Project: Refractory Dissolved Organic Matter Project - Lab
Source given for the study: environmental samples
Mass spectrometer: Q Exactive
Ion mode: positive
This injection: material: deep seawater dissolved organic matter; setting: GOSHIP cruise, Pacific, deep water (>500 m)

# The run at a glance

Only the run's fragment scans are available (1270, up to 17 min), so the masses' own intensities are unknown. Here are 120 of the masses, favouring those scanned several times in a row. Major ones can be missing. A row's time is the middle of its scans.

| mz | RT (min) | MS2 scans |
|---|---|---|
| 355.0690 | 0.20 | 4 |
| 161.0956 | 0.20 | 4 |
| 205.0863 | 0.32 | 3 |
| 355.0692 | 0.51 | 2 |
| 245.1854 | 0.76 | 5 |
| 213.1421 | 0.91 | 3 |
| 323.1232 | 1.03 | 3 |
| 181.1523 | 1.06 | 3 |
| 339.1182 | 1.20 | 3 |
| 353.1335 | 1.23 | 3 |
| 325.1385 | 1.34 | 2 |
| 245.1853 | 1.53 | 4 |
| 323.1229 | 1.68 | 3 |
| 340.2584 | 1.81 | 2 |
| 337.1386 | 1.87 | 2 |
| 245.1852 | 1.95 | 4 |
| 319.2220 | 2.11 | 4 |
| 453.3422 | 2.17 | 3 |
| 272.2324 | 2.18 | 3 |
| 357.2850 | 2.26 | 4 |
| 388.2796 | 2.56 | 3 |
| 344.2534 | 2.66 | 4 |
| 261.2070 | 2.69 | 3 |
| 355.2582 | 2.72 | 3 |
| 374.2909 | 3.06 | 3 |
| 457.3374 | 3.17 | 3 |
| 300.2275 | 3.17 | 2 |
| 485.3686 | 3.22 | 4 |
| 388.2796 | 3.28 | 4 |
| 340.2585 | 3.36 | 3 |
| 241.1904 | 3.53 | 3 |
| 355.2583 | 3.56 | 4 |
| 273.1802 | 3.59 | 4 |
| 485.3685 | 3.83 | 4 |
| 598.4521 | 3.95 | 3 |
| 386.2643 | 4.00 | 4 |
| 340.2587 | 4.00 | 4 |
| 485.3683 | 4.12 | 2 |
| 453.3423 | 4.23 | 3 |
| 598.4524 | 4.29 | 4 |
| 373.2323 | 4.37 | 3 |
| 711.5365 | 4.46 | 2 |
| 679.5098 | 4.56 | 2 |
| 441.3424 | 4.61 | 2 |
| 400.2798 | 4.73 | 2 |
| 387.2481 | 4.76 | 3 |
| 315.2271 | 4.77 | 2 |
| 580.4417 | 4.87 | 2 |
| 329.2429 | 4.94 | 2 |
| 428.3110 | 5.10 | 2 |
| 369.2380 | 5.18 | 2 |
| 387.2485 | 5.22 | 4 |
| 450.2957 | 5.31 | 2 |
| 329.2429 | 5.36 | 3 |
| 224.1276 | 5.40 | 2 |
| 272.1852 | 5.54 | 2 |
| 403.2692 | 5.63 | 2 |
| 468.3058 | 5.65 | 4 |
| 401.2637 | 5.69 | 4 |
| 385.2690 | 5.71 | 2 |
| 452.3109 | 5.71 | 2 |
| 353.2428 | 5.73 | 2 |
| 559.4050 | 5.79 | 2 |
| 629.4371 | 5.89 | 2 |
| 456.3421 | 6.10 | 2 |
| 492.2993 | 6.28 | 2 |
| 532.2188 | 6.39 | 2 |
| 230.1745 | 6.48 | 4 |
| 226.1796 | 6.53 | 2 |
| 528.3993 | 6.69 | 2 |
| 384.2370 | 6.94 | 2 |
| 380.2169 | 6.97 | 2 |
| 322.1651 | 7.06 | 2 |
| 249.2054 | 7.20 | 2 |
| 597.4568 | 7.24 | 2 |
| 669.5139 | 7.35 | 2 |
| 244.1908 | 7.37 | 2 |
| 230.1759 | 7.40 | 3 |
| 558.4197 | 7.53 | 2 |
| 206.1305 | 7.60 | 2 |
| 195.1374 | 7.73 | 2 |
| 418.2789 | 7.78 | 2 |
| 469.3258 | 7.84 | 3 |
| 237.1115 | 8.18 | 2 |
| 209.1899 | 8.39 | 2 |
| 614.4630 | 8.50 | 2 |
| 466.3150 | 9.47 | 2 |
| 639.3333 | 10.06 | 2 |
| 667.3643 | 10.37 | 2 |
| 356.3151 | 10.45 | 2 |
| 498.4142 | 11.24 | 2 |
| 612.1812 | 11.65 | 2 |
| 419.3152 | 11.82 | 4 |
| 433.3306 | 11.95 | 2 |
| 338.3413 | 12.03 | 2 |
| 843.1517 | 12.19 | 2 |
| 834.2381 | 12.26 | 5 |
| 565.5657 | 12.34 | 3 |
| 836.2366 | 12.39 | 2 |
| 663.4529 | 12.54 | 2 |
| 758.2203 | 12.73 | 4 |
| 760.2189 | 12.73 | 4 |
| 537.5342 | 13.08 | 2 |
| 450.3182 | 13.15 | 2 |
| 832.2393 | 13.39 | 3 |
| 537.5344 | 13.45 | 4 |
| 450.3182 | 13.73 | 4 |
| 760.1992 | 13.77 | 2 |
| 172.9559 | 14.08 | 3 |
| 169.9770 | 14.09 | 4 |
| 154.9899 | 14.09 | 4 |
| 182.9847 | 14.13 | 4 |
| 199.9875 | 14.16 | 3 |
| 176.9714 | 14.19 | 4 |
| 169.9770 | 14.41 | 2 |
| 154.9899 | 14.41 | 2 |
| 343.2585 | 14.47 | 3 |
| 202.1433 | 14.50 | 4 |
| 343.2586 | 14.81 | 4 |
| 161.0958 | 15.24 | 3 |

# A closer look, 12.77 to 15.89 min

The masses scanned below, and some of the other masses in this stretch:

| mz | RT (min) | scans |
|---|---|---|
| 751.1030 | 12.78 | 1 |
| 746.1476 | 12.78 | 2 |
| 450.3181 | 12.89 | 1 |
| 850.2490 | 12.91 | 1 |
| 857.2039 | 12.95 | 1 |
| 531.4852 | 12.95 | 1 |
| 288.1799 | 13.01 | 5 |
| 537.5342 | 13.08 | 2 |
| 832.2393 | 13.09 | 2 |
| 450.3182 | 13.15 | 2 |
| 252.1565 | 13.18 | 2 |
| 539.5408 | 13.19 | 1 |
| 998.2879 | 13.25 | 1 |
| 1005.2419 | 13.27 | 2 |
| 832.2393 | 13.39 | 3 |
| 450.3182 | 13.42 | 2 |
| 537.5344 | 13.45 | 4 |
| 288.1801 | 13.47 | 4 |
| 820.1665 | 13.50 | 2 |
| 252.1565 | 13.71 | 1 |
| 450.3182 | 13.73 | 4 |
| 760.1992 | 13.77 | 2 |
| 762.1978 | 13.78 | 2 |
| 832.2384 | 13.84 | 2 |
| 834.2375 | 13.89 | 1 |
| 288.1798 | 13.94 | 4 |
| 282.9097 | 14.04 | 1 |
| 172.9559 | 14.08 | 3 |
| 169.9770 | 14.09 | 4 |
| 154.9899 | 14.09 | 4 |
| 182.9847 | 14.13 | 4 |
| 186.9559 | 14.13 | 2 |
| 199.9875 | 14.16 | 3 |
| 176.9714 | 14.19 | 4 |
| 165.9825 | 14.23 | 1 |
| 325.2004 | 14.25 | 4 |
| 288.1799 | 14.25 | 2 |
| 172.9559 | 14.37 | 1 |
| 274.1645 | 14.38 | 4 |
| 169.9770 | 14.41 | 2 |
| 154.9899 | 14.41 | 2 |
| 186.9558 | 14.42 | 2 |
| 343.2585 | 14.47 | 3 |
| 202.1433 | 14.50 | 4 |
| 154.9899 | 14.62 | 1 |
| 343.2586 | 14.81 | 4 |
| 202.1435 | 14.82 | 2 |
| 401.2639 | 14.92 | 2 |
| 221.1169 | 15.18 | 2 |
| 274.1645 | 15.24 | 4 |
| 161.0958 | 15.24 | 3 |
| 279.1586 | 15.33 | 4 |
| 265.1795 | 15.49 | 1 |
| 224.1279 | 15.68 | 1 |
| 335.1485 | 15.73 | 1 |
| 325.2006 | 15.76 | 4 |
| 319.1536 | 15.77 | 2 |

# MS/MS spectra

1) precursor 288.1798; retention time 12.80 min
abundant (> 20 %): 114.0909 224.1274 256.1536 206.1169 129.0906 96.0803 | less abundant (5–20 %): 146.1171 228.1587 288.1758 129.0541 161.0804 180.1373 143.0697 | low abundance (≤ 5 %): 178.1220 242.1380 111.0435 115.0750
C14H26NO5+; most likely C14H25NO5 as [M+H]+. No structure assigned. Confidence 1.00.
Fragment ions: 96.0803 = C6H10N+ | 114.0909 = C6H12NO+ | 129.0541 = C6H9O3+ | 129.0906 = C7H13O2+ | 143.0697 = C7H11O3+ | 146.1171 = C7H16NO2+ | 161.0804 = C7H13O4+ | 180.1373 = C11H18NO+ | 206.1169 = C12H16NO2+ | 224.1274 = C12H18NO3+ | 228.1587 = C12H22NO3+ loss of C2H4O2 | 256.1536 = C13H22NO4+ loss of CH4O
Structure candidates for C14H25NO5 [M+H]+, most likely first: COC(=O)CCCCCNC(=O)CCCCCC(=O)O (in silico) (0.10) | COC(=O)CCCCCNC(=O)CCCCC(=O)OC (in silico) (0.05) | something else (0.85)

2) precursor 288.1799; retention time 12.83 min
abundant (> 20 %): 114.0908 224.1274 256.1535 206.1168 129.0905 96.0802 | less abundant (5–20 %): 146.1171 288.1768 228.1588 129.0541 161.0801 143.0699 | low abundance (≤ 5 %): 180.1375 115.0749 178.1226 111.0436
C14H26NO5+; most likely C14H25NO5 as [M+H]+. No structure assigned. Confidence 1.00. Likely class: Fatty Acyls.
Fragment ions: 96.0802 = C6H10N+ | 114.0908 = C6H12NO+ | 129.0541 = C6H9O3+ | 129.0905 = C7H13O2+ | 143.0699 = C7H11O3+ | 146.1171 = C7H16NO2+ | 161.0801 = C7H13O4+ | 180.1375 = C11H18NO+ | 206.1168 = C12H16NO2+ | 224.1274 = C12H18NO3+ | 228.1588 = C12H22NO3+ loss of C2H4O2 | 256.1535 = C13H22NO4+ loss of CH4O | 288.1768 = C14H26NO5+ (precursor)
Structure candidates for C14H25NO5 [M+H]+, most likely first: COC(=O)CCCCCNC(=O)CCCCCC(=O)O (in silico) (0.10) | COC(=O)CCCCCNC(=O)CCCCC(=O)OC (in silico) (0.05) | something else (0.85)

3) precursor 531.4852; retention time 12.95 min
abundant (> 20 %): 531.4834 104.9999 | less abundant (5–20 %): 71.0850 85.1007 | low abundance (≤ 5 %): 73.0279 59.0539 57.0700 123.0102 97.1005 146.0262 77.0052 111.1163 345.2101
The ion is C32H64N2NaO2+. Another ion of the same compound would help confirm this.

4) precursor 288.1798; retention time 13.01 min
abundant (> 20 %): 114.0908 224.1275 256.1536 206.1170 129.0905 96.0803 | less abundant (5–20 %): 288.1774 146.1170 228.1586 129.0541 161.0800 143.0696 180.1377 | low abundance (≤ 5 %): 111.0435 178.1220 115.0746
C14H26NO5+; most likely C14H25NO5 as [M+H]+. No structure assigned. Confidence 1.00.
Fragment ions: 96.0803 = C6H10N+ | 114.0908 = C6H12NO+ | 129.0541 = C6H9O3+ | 129.0905 = C7H13O2+ | 143.0696 = C7H11O3+ | 146.1170 = C7H16NO2+ | 161.0800 = C7H13O4+ | 180.1377 = C11H18NO+ | 206.1170 = C12H16NO2+ | 224.1275 = C12H18NO3+ | 228.1586 = C12H22NO3+ loss of C2H4O2 | 256.1536 = C13H22NO4+ loss of CH4O | 288.1774 = C14H26NO5+ (precursor)
Structure candidates for C14H25NO5 [M+H]+, most likely first: COC(=O)CCCCCNC(=O)CCCCCC(=O)O (in silico) (0.10) | COC(=O)CCCCCNC(=O)CCCCC(=O)OC (in silico) (0.05) | something else (0.85)

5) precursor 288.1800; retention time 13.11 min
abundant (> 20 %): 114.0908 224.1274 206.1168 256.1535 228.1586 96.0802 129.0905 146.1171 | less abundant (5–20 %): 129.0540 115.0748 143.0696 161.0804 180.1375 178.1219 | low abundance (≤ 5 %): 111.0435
C14H26NO5+; most likely C14H25NO5 as [M+H]+. No structure assigned. Confidence 1.00. Likely class: Fatty Acyls.
Fragment ions: 96.0802 = C6H10N+ | 114.0908 = C6H12NO+ | 115.0748 = C6H11O2+ | 129.0540 = C6H9O3+ | 129.0905 = C7H13O2+ | 143.0696 = C7H11O3+ | 146.1171 = C7H16NO2+ | 161.0804 = C7H13O4+ | 178.1219 = C11H16NO+ | 180.1375 = C11H18NO+ | 206.1168 = C12H16NO2+ | 224.1274 = C12H18NO3+ | 228.1586 = C12H22NO3+ loss of C2H4O2 | 256.1535 = C13H22NO4+ loss of CH4O
Structure candidates for C14H25NO5 [M+H]+, most likely first: COC(=O)CCCCCNC(=O)CCCCCC(=O)O (in silico) (0.10) | COC(=O)CCCCCNC(=O)CCCCC(=O)OC (in silico) (0.05) | something else (0.85)

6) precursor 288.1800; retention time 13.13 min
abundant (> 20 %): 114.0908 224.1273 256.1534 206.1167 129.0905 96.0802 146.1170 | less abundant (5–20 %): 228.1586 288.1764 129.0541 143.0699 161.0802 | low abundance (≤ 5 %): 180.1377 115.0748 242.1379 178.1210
The ion is C14H26NO5+. Confidence 1.00.
Fragment ions: 96.0802 = C6H10N+ | 114.0908 = C6H12NO+ | 129.0541 = C6H9O3+ | 129.0905 = C7H13O2+ | 143.0699 = C7H11O3+ | 146.1170 = C7H16NO2+ | 161.0802 = C7H13O4+ | 180.1377 = C11H18NO+ | 206.1167 = C12H16NO2+ | 224.1273 = C12H18NO3+ | 228.1586 = C12H22NO3+ loss of C2H4O2 | 256.1534 = C13H22NO4+ loss of CH4O | 288.1764 = C14H26NO5+ (precursor)

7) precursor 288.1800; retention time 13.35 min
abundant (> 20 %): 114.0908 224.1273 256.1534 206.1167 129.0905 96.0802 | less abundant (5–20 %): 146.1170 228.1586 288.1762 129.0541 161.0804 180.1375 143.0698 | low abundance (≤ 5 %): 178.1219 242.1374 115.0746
The ion is C14H26NO5+. Confidence 1.00.
Fragment ions: 96.0802 = C6H10N+ | 114.0908 = C6H12NO+ | 129.0541 = C6H9O3+ | 129.0905 = C7H13O2+ | 143.0698 = C7H11O3+ | 146.1170 = C7H16NO2+ | 161.0804 = C7H13O4+ | 180.1375 = C11H18NO+ | 206.1167 = C12H16NO2+ | 224.1273 = C12H18NO3+ | 228.1586 = C12H22NO3+ loss of C2H4O2 | 256.1534 = C13H22NO4+ loss of CH4O | 288.1762 = C14H26NO5+ (precursor)

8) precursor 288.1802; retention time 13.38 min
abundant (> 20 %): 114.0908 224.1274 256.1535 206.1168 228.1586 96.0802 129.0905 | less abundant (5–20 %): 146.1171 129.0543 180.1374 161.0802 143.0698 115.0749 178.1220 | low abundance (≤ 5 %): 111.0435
The ion is C14H26NO5+. Confidence 1.00.
Fragment ions: 96.0802 = C6H10N+ | 114.0908 = C6H12NO+ | 115.0749 = C6H11O2+ | 129.0543 = C6H9O3+ | 129.0905 = C7H13O2+ | 143.0698 = C7H11O3+ | 146.1171 = C7H16NO2+ | 161.0802 = C7H13O4+ | 178.1220 = C11H16NO+ | 180.1374 = C11H18NO+ | 206.1168 = C12H16NO2+ | 224.1274 = C12H18NO3+ | 228.1586 = C12H22NO3+ loss of C2H4O2 | 256.1535 = C13H22NO4+ loss of CH4O

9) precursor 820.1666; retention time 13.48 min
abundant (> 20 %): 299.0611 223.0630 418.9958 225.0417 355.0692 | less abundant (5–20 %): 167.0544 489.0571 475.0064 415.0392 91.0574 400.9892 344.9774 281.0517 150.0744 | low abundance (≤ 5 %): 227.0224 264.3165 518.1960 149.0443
Likely siloxane background ion. Confidence 0.95.

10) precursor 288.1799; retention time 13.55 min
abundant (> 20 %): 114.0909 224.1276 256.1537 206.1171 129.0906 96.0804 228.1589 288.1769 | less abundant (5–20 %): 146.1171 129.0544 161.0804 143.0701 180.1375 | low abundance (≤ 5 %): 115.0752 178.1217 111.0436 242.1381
C14H26NO5+; most likely C14H25NO5 as [M+H]+. No structure assigned. Confidence 1.00.
Fragment ions: 96.0804 = C6H10N+ | 114.0909 = C6H12NO+ | 115.0752 = C6H11O2+ | 129.0544 = C6H9O3+ | 129.0906 = C7H13O2+ | 143.0701 = C7H11O3+ | 146.1171 = C7H16NO2+ | 161.0804 = C7H13O4+ | 180.1375 = C11H18NO+ | 206.1171 = C12H16NO2+ | 224.1276 = C12H18NO3+ | 228.1589 = C12H22NO3+ loss of C2H4O2 | 256.1537 = C13H22NO4+ loss of CH4O | 288.1769 = C14H26NO5+ (precursor)
Structure candidates for C14H25NO5 [M+H]+, most likely first: COC(=O)CCCCCNC(=O)CCCCCC(=O)O (in silico) (0.10) | COC(=O)CCCCCNC(=O)CCCCC(=O)OC (in silico) (0.05) | something else (0.85)

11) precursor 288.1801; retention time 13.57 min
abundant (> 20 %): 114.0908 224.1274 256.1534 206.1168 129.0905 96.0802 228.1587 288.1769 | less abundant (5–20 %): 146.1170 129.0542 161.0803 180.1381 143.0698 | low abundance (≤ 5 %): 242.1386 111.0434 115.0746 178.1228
C14H26NO5+; most likely C14H25NO5 as [M+H]+. No structure assigned. Confidence 1.00.
Fragment ions: 96.0802 = C6H10N+ | 114.0908 = C6H12NO+ | 129.0542 = C6H9O3+ | 129.0905 = C7H13O2+ | 143.0698 = C7H11O3+ | 146.1170 = C7H16NO2+ | 161.0803 = C7H13O4+ | 180.1381 = C11H18NO+ | 206.1168 = C12H16NO2+ | 224.1274 = C12H18NO3+ | 228.1587 = C12H22NO3+ loss of C2H4O2 | 242.1386 = C12H20NO4+ loss of C2H6O | 256.1534 = C13H22NO4+ loss of CH4O | 288.1769 = C14H26NO5+ (precursor)
Structure candidates for C14H25NO5 [M+H]+, most likely first: COC(=O)CCCCCNC(=O)CCCCCC(=O)O (in silico) (0.10) | COC(=O)CCCCCNC(=O)CCCCC(=O)OC (in silico) (0.05) | something else (0.85)

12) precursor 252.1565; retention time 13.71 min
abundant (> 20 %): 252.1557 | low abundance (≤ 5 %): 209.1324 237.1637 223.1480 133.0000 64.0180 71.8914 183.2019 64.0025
Best ion formula, uncertain: C12H23NNaO3+.

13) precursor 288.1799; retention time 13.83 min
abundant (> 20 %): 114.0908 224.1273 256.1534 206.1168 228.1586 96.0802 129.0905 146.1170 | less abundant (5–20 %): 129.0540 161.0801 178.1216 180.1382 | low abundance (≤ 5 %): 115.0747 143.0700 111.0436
The ion is C14H26NO5+. Confidence 1.00.
Fragment ions: 96.0802 = C6H10N+ | 114.0908 = C6H12NO+ | 115.0747 = C6H11O2+ | 129.0540 = C6H9O3+ | 129.0905 = C7H13O2+ | 143.0700 = C7H11O3+ | 146.1170 = C7H16NO2+ | 161.0801 = C7H13O4+ | 178.1216 = C11H16NO+ | 180.1382 = C11H18NO+ | 206.1168 = C12H16NO2+ | 224.1273 = C12H18NO3+ | 228.1586 = C12H22NO3+ loss of C2H4O2 | 256.1534 = C13H22NO4+ loss of CH4O

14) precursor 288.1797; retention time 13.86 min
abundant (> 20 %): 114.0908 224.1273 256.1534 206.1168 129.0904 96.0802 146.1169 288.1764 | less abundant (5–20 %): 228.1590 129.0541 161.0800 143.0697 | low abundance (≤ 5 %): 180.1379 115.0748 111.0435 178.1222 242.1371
C14H26NO5+; most likely C14H25NO5 as [M+H]+. No structure assigned. Confidence 1.00.
Fragment ions: 96.0802 = C6H10N+ | 114.0908 = C6H12NO+ | 115.0748 = C6H11O2+ | 129.0541 = C6H9O3+ | 129.0904 = C7H13O2+ | 143.0697 = C7H11O3+ | 146.1169 = C7H16NO2+ | 161.0800 = C7H13O4+ | 180.1379 = C11H18NO+ | 206.1168 = C12H16NO2+ | 224.1273 = C12H18NO3+ | 228.1590 = C12H22NO3+ loss of C2H4O2 | 256.1534 = C13H22NO4+ loss of CH4O | 288.1764 = C14H26NO5+ (precursor)
Structure candidates for C14H25NO5 [M+H]+, most likely first: COC(=O)CCCCCNC(=O)CCCCCC(=O)O (in silico) (0.10) | COC(=O)CCCCCNC(=O)CCCCC(=O)OC (in silico) (0.05) | something else (0.85)

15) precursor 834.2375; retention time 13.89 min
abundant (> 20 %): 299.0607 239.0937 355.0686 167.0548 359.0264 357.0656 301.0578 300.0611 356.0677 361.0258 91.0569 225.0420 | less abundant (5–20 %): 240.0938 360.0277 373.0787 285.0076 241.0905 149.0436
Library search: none. No confident formula.

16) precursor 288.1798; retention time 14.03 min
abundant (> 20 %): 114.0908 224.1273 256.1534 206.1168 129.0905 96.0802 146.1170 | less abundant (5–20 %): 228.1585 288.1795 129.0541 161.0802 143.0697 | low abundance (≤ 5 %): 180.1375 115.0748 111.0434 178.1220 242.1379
C14H26NO5+; most likely C14H25NO5 as [M+H]+. No structure assigned. Confidence 1.00.
Fragment ions: 96.0802 = C6H10N+ | 114.0908 = C6H12NO+ | 115.0748 = C6H11O2+ | 129.0541 = C6H9O3+ | 129.0905 = C7H13O2+ | 143.0697 = C7H11O3+ | 146.1170 = C7H16NO2+ | 161.0802 = C7H13O4+ | 180.1375 = C11H18NO+ | 206.1168 = C12H16NO2+ | 224.1273 = C12H18NO3+ | 228.1585 = C12H22NO3+ loss of C2H4O2 | 256.1534 = C13H22NO4+ loss of CH4O | 288.1795 = C14H26NO5+ (precursor)
Structure candidates for C14H25NO5 [M+H]+, most likely first: COC(=O)CCCCCNC(=O)CCCCCC(=O)O (in silico) (0.10) | COC(=O)CCCCCNC(=O)CCCCC(=O)OC (in silico) (0.05) | something else (0.85)

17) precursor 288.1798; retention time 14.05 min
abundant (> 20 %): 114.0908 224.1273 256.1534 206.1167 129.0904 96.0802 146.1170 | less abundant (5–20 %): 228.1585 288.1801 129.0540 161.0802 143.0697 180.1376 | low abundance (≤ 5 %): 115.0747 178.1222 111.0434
The ion is C14H26NO5+. Confidence 1.00.
Fragment ions: 96.0802 = C6H10N+ | 114.0908 = C6H12NO+ | 115.0747 = C6H11O2+ | 129.0540 = C6H9O3+ | 129.0904 = C7H13O2+ | 143.0697 = C7H11O3+ | 146.1170 = C7H16NO2+ | 161.0802 = C7H13O4+ | 178.1222 = C11H16NO+ | 180.1376 = C11H18NO+ | 206.1167 = C12H16NO2+ | 224.1273 = C12H18NO3+ | 228.1585 = C12H22NO3+ loss of C2H4O2 | 256.1534 = C13H22NO4+ loss of CH4O | 288.1801 = C14H26NO5+ (precursor)

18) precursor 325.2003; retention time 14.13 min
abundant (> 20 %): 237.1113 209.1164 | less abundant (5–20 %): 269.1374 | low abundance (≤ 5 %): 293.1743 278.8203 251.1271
Best ion formula, uncertain: C18H29O5+. Confidence 0.84.
Fragment ions: 209.1164 = C12H17O3+ | 237.1113 = C13H17O4+ loss of C5H12O | 269.1374 = C14H21O5+ loss of C4H8 | 293.1743 = C17H25O4+ loss of CH4O

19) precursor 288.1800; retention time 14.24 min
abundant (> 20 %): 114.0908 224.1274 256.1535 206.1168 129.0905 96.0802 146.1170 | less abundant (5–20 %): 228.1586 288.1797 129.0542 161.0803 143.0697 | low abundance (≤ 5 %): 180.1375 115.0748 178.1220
C14H26NO5+; most likely C14H25NO5 as [M+H]+. No structure assigned. Confidence 1.00.
Fragment ions: 96.0802 = C6H10N+ | 114.0908 = C6H12NO+ | 129.0542 = C6H9O3+ | 129.0905 = C7H13O2+ | 143.0697 = C7H11O3+ | 146.1170 = C7H16NO2+ | 161.0803 = C7H13O4+ | 180.1375 = C11H18NO+ | 206.1168 = C12H16NO2+ | 224.1274 = C12H18NO3+ | 228.1586 = C12H22NO3+ loss of C2H4O2 | 256.1535 = C13H22NO4+ loss of CH4O | 288.1797 = C14H26NO5+ (precursor)
Structure candidates for C14H25NO5 [M+H]+, most likely first: COC(=O)CCCCCNC(=O)CCCCCC(=O)O (in silico) (0.10) | COC(=O)CCCCCNC(=O)CCCCC(=O)OC (in silico) (0.05) | something else (0.85)

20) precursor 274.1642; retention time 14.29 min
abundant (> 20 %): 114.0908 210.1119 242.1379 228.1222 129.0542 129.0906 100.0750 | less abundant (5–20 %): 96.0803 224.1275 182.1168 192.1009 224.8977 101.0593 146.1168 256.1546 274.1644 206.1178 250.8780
C13H24NO5+; most likely C13H23NO5 as [M+H]+. No structure assigned. Confidence 0.96.
Fragment ions: 96.0803 = C6H10N+ | 100.0750 = C5H10NO+ | 101.0593 = C5H9O2+ | 114.0908 = C6H12NO+ | 129.0542 = C6H9O3+ | 129.0906 = C7H13O2+ | 146.1168 = C7H16NO2+ | 182.1168 = C10H16NO2+ loss of C3H8O3 | 192.1009 = C11H14NO2+ | 210.1119 = C11H16NO3+ | 224.1275 = C12H18NO3+ | 228.1222 = C11H18NO4+ loss of C2H6O | 242.1379 = C12H20NO4+ loss of CH4O | 274.1644 = C13H24NO5+ (precursor)
Structure candidates for C13H23NO5 [M+H]+, most likely first: COC(=O)CCCCCNC(=O)CCCC(=O)OC (in silico) (0.11) | 6-[(6-methoxy-6-oxohexyl)amino]-6-oxohexanoic acid, COC(=O)CCCCCNC(=O)CCCCC(=O)O (0.04) | something else (0.85)

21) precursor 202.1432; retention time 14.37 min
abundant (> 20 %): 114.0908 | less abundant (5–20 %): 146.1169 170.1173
C10H20NO3+; most likely C10H19NO3 as [M+H]+. No structure assigned. Confidence 0.85.
Fragment ions: 114.0908 = C6H12NO+ loss of C4H8O2 | 146.1169 = C7H16NO2+ loss of C3H4O | 170.1173 = C9H16NO2+ loss of CH4O
Structure candidates for C10H19NO3 [M+H]+, most likely first: methyl 6-(propanoylamino)hexanoate, CCC(=O)NCCCCCC(=O)OC (0.12) | something else (0.88)

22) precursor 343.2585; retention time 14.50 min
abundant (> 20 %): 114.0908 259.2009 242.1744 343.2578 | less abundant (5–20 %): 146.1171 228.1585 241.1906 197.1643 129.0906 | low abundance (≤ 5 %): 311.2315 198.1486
C18H35N2O4+; most likely C18H34N2O4 as [M+H]+. No structure assigned. Confidence 1.00.
Fragment ions: 114.0908 = C6H12NO+ | 129.0906 = C7H13O2+ | 146.1171 = C7H16NO2+ | 197.1643 = C11H21N2O+ | 228.1585 = C12H22NO3+ | 241.1906 = C13H25N2O2+ | 242.1744 = C13H24NO3+ | 259.2009 = C13H27N2O3+ loss of C5H8O | 343.2578 = C18H35N2O4+ (precursor)

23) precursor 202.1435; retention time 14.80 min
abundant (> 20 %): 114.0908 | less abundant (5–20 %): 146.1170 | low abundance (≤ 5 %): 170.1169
C10H20NO3+; most likely C10H19NO3 as [M+H]+. No structure assigned. Confidence 0.86.
Fragment ions: 114.0908 = C6H12NO+ loss of C4H8O2 | 146.1170 = C7H16NO2+ loss of C3H4O | 170.1169 = C9H16NO2+ loss of CH4O
Structure candidates for C10H19NO3 [M+H]+, most likely first: methyl 6-(propanoylamino)hexanoate, CCC(=O)NCCCCCC(=O)OC (0.12) | something else (0.88)

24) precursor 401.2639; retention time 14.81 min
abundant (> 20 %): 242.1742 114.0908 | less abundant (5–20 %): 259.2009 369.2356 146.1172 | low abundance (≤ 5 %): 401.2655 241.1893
Tentatively COC(=O)CCCCCNC(=O)CCCCC(=O)NCCCCCC(=O)OC or a related isomer (C20H36N2O6, [M+H]+). Confidence 0.52.
Fragment ions: 114.0908 = C6H12NO+ | 146.1172 = C7H16NO2+ | 241.1893 = C13H25N2O2+ | 242.1742 = C13H24NO3+ | 259.2009 = C13H27N2O3+ | 369.2356 = C19H33N2O5+ loss of CH4O | 401.2655 = C20H37N2O6+ (precursor)

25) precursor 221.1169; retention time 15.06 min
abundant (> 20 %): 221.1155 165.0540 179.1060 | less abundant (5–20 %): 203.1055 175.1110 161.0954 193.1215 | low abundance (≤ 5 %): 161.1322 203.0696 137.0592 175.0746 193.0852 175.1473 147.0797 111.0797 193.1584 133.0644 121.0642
The ion is C13H17O3+. May be an in-source fragment. Confidence 1.00.
Fragment ions: 111.0797 = C7H11O+ | 121.0642 = C8H9O+ | 133.0644 = C9H9O+ loss of C4H8O2 | 137.0592 = C8H9O2+ loss of C5H8O | 147.0797 = C10H11O+ loss of C3H6O2 | 161.0954 = C11H13O+ loss of C2H4O2 | 165.0540 = C9H9O3+ loss of C4H8 | 175.0746 = C11H11O2+ loss of C2H6O | 175.1110 = C12H15O+ loss of CH2O2 | 179.1060 = C11H15O2+ loss of C2H2O | 193.0852 = C11H13O3+ loss of C2H4 | 193.1215 = C12H17O2+ loss of CO | 203.1055 = C13H15O2+ loss of H2O | 221.1155 = C13H17O3+ (precursor)

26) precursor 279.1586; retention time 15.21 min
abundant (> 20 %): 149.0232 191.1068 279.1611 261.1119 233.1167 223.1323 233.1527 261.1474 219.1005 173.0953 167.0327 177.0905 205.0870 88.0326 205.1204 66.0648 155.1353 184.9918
The ion is C16H23O4+. Confidence 1.00.
Fragment ions: 149.0232 = C8H5O3+ | 167.0327 = C8H7O4+ | 173.0953 = C12H13O+ | 177.0905 = C11H13O2+ | 191.1068 = C12H15O2+ loss of C4H8O2 | 219.1005 = C13H15O3+ loss of C3H8O | 223.1323 = C13H19O3+ loss of C3H4O | 233.1167 = C14H17O3+ loss of C2H6O | 233.1527 = C15H21O2+ loss of CH2O2 | 261.1474 = C16H21O3+ loss of H2O | 279.1611 = C16H23O4+ (precursor)
Structure candidates for C16H22O4 [M+H]+, most likely first: Dibutyl phthalate, CCCCOC(=O)c1ccccc1C(=O)OCCCC (0.10) | Diisobutyl phthalate, CC(C)COC(=O)c1ccccc1C(=O)OCC(C)C (0.05) | Octyl hydrogen phthalate, CCCCCCCCOC(=O)c1ccccc1C(=O)O (0.03) | something else (0.82)

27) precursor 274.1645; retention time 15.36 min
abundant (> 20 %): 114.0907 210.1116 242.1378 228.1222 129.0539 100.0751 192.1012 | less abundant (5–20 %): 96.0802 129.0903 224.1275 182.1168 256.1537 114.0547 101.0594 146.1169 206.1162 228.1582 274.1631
Tentatively 6-[(6-methoxy-6-oxohexyl)amino]-6-oxohexanoic acid, COC(=O)CCCCCNC(=O)CCCCC(=O)O or a related isomer (C13H23NO5, [M+H]+). Confidence 0.50.
Fragment ions: 96.0802 = C6H10N+ | 100.0751 = C5H10NO+ | 101.0594 = C5H9O2+ | 114.0547 = C5H8NO2+ | 114.0907 = C6H12NO+ | 129.0539 = C6H9O3+ | 129.0903 = C7H13O2+ | 146.1169 = C7H16NO2+ | 182.1168 = C10H16NO2+ loss of C3H8O3 | 192.1012 = C11H14NO2+ | 206.1162 = C12H16NO2+ | 210.1116 = C11H16NO3+ | 224.1275 = C12H18NO3+ | 228.1222 = C11H18NO4+ loss of C2H6O | 228.1582 = C12H22NO3+ loss of CH2O2 | 242.1378 = C12H20NO4+ loss of CH4O | 256.1537 = C13H22NO4+ loss of H2O | 274.1631 = C13H24NO5+ (precursor)
Structure candidates for C13H23NO5 [M+H]+, most likely first: 6-[(6-methoxy-6-oxohexyl)amino]-6-oxohexanoic acid, COC(=O)CCCCCNC(=O)CCCCC(=O)O (0.18) | O=C(O)CCCCCNC(=O)CCCCCC(=O)O (in silico) (0.04) | something else (0.78)

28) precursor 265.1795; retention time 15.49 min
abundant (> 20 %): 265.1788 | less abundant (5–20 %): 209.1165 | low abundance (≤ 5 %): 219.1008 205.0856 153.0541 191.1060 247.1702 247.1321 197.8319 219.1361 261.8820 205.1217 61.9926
Best ion formula, uncertain: C16H25O3+. Confidence 0.51.
Fragment ions: 153.0541 = C8H9O3+ | 191.1060 = C12H15O2+ loss of C4H10O | 205.1217 = C13H17O2+ loss of C3H8O | 209.1165 = C12H17O3+ loss of C4H8 | 219.1361 = C14H19O2+ loss of C2H6O | 265.1788 = C16H25O3+ (precursor)

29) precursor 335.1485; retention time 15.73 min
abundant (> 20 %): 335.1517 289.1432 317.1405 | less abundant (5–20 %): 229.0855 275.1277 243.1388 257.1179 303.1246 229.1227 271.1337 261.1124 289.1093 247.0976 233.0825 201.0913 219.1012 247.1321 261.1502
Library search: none. No confident formula. Mass differences fit CH2O2 to 289.1432, C2H4O2 to 275.1277.

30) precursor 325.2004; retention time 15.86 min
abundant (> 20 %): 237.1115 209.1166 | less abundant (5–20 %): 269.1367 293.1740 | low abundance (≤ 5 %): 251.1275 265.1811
C18H29O5+; most likely C18H28O5 as [M+H]+. No structure assigned. Confidence 0.80.
Fragment ions: 209.1166 = C12H17O3+ | 237.1115 = C13H17O4+ loss of C5H12O | 269.1367 = C14H21O5+ loss of C4H8 | 293.1740 = C17H25O4+ loss of CH4O

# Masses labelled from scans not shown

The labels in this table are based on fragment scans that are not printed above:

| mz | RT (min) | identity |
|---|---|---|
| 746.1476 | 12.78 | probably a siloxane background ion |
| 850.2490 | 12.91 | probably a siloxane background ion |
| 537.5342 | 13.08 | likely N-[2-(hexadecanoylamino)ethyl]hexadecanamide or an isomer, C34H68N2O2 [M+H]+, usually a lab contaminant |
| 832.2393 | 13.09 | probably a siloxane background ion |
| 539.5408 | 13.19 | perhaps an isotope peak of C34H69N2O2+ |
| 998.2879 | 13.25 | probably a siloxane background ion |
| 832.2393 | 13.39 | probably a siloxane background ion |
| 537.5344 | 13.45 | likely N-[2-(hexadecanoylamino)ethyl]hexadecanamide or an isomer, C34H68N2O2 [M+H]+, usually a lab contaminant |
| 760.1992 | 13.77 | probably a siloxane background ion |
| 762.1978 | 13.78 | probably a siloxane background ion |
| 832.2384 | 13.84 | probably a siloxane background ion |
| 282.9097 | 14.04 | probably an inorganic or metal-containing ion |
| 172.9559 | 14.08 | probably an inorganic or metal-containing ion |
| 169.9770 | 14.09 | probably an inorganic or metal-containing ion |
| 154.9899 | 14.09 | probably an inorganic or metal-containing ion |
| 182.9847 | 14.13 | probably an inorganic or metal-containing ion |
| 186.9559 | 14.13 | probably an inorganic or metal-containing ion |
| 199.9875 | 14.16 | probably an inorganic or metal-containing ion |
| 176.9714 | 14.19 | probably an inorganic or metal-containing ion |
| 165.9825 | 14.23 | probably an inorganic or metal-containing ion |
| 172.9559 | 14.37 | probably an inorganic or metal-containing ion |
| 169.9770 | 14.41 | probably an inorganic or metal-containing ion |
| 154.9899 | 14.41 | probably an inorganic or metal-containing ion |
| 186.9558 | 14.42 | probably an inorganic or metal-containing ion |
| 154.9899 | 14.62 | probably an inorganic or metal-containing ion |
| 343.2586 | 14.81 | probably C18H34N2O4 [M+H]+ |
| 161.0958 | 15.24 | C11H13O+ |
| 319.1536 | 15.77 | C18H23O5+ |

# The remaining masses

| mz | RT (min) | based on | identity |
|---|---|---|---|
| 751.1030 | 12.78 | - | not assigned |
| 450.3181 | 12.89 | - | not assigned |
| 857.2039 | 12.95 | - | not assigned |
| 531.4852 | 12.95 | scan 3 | probably C32H64N2NaO2+ |
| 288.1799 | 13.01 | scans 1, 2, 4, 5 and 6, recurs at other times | probably C14H25NO5 [M+H]+ (perhaps background, or a peak's tail) |
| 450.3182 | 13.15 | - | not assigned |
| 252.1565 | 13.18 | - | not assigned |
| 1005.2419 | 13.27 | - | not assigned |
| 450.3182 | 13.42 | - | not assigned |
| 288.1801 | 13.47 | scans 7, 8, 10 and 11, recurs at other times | probably C14H25NO5 [M+H]+ (perhaps background, or a peak's tail) |
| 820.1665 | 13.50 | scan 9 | probably a siloxane background ion |
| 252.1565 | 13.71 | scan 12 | tentatively C12H23NNaO3+ |
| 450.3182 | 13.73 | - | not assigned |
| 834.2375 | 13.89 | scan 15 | not assigned |
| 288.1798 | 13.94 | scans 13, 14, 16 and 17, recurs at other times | probably C14H25NO5 [M+H]+ (perhaps background, or a peak's tail) |
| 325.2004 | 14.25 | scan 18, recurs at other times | tentatively C18H29O5+ (perhaps background, or a peak's tail) |
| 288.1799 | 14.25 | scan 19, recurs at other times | probably C14H25NO5 [M+H]+ (perhaps background, or a peak's tail) |
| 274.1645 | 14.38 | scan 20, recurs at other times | probably C13H23NO5 [M+H]+ (perhaps background, or a peak's tail) |
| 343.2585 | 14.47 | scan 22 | probably C18H34N2O4 [M+H]+ |
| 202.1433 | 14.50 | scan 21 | probably C10H19NO3 [M+H]+ |
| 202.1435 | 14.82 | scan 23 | probably C10H19NO3 [M+H]+ |
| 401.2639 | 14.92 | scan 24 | tentatively COC(=O)CCCCCNC(=O)CCCCC(=O)NCCCCCC(=O)OC or an isomer, C20H36N2O6 [M+H]+, usually a lab contaminant |
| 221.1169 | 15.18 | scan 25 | C13H17O3+ |
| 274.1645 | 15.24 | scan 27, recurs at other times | tentatively 6-[(6-methoxy-6-oxohexyl)amino]-6-oxohexanoic acid or an isomer, C13H23NO5 [M+H]+, usually a lab contaminant (perhaps background, or a peak's tail) |
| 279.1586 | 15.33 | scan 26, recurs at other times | C16H23O4+ (perhaps background, or a peak's tail) |
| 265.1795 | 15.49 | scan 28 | tentatively C16H25O3+ |
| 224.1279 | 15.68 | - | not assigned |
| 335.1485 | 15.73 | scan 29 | not assigned |
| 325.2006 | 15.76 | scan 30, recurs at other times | probably C18H28O5 [M+H]+ (perhaps background, or a peak's tail) |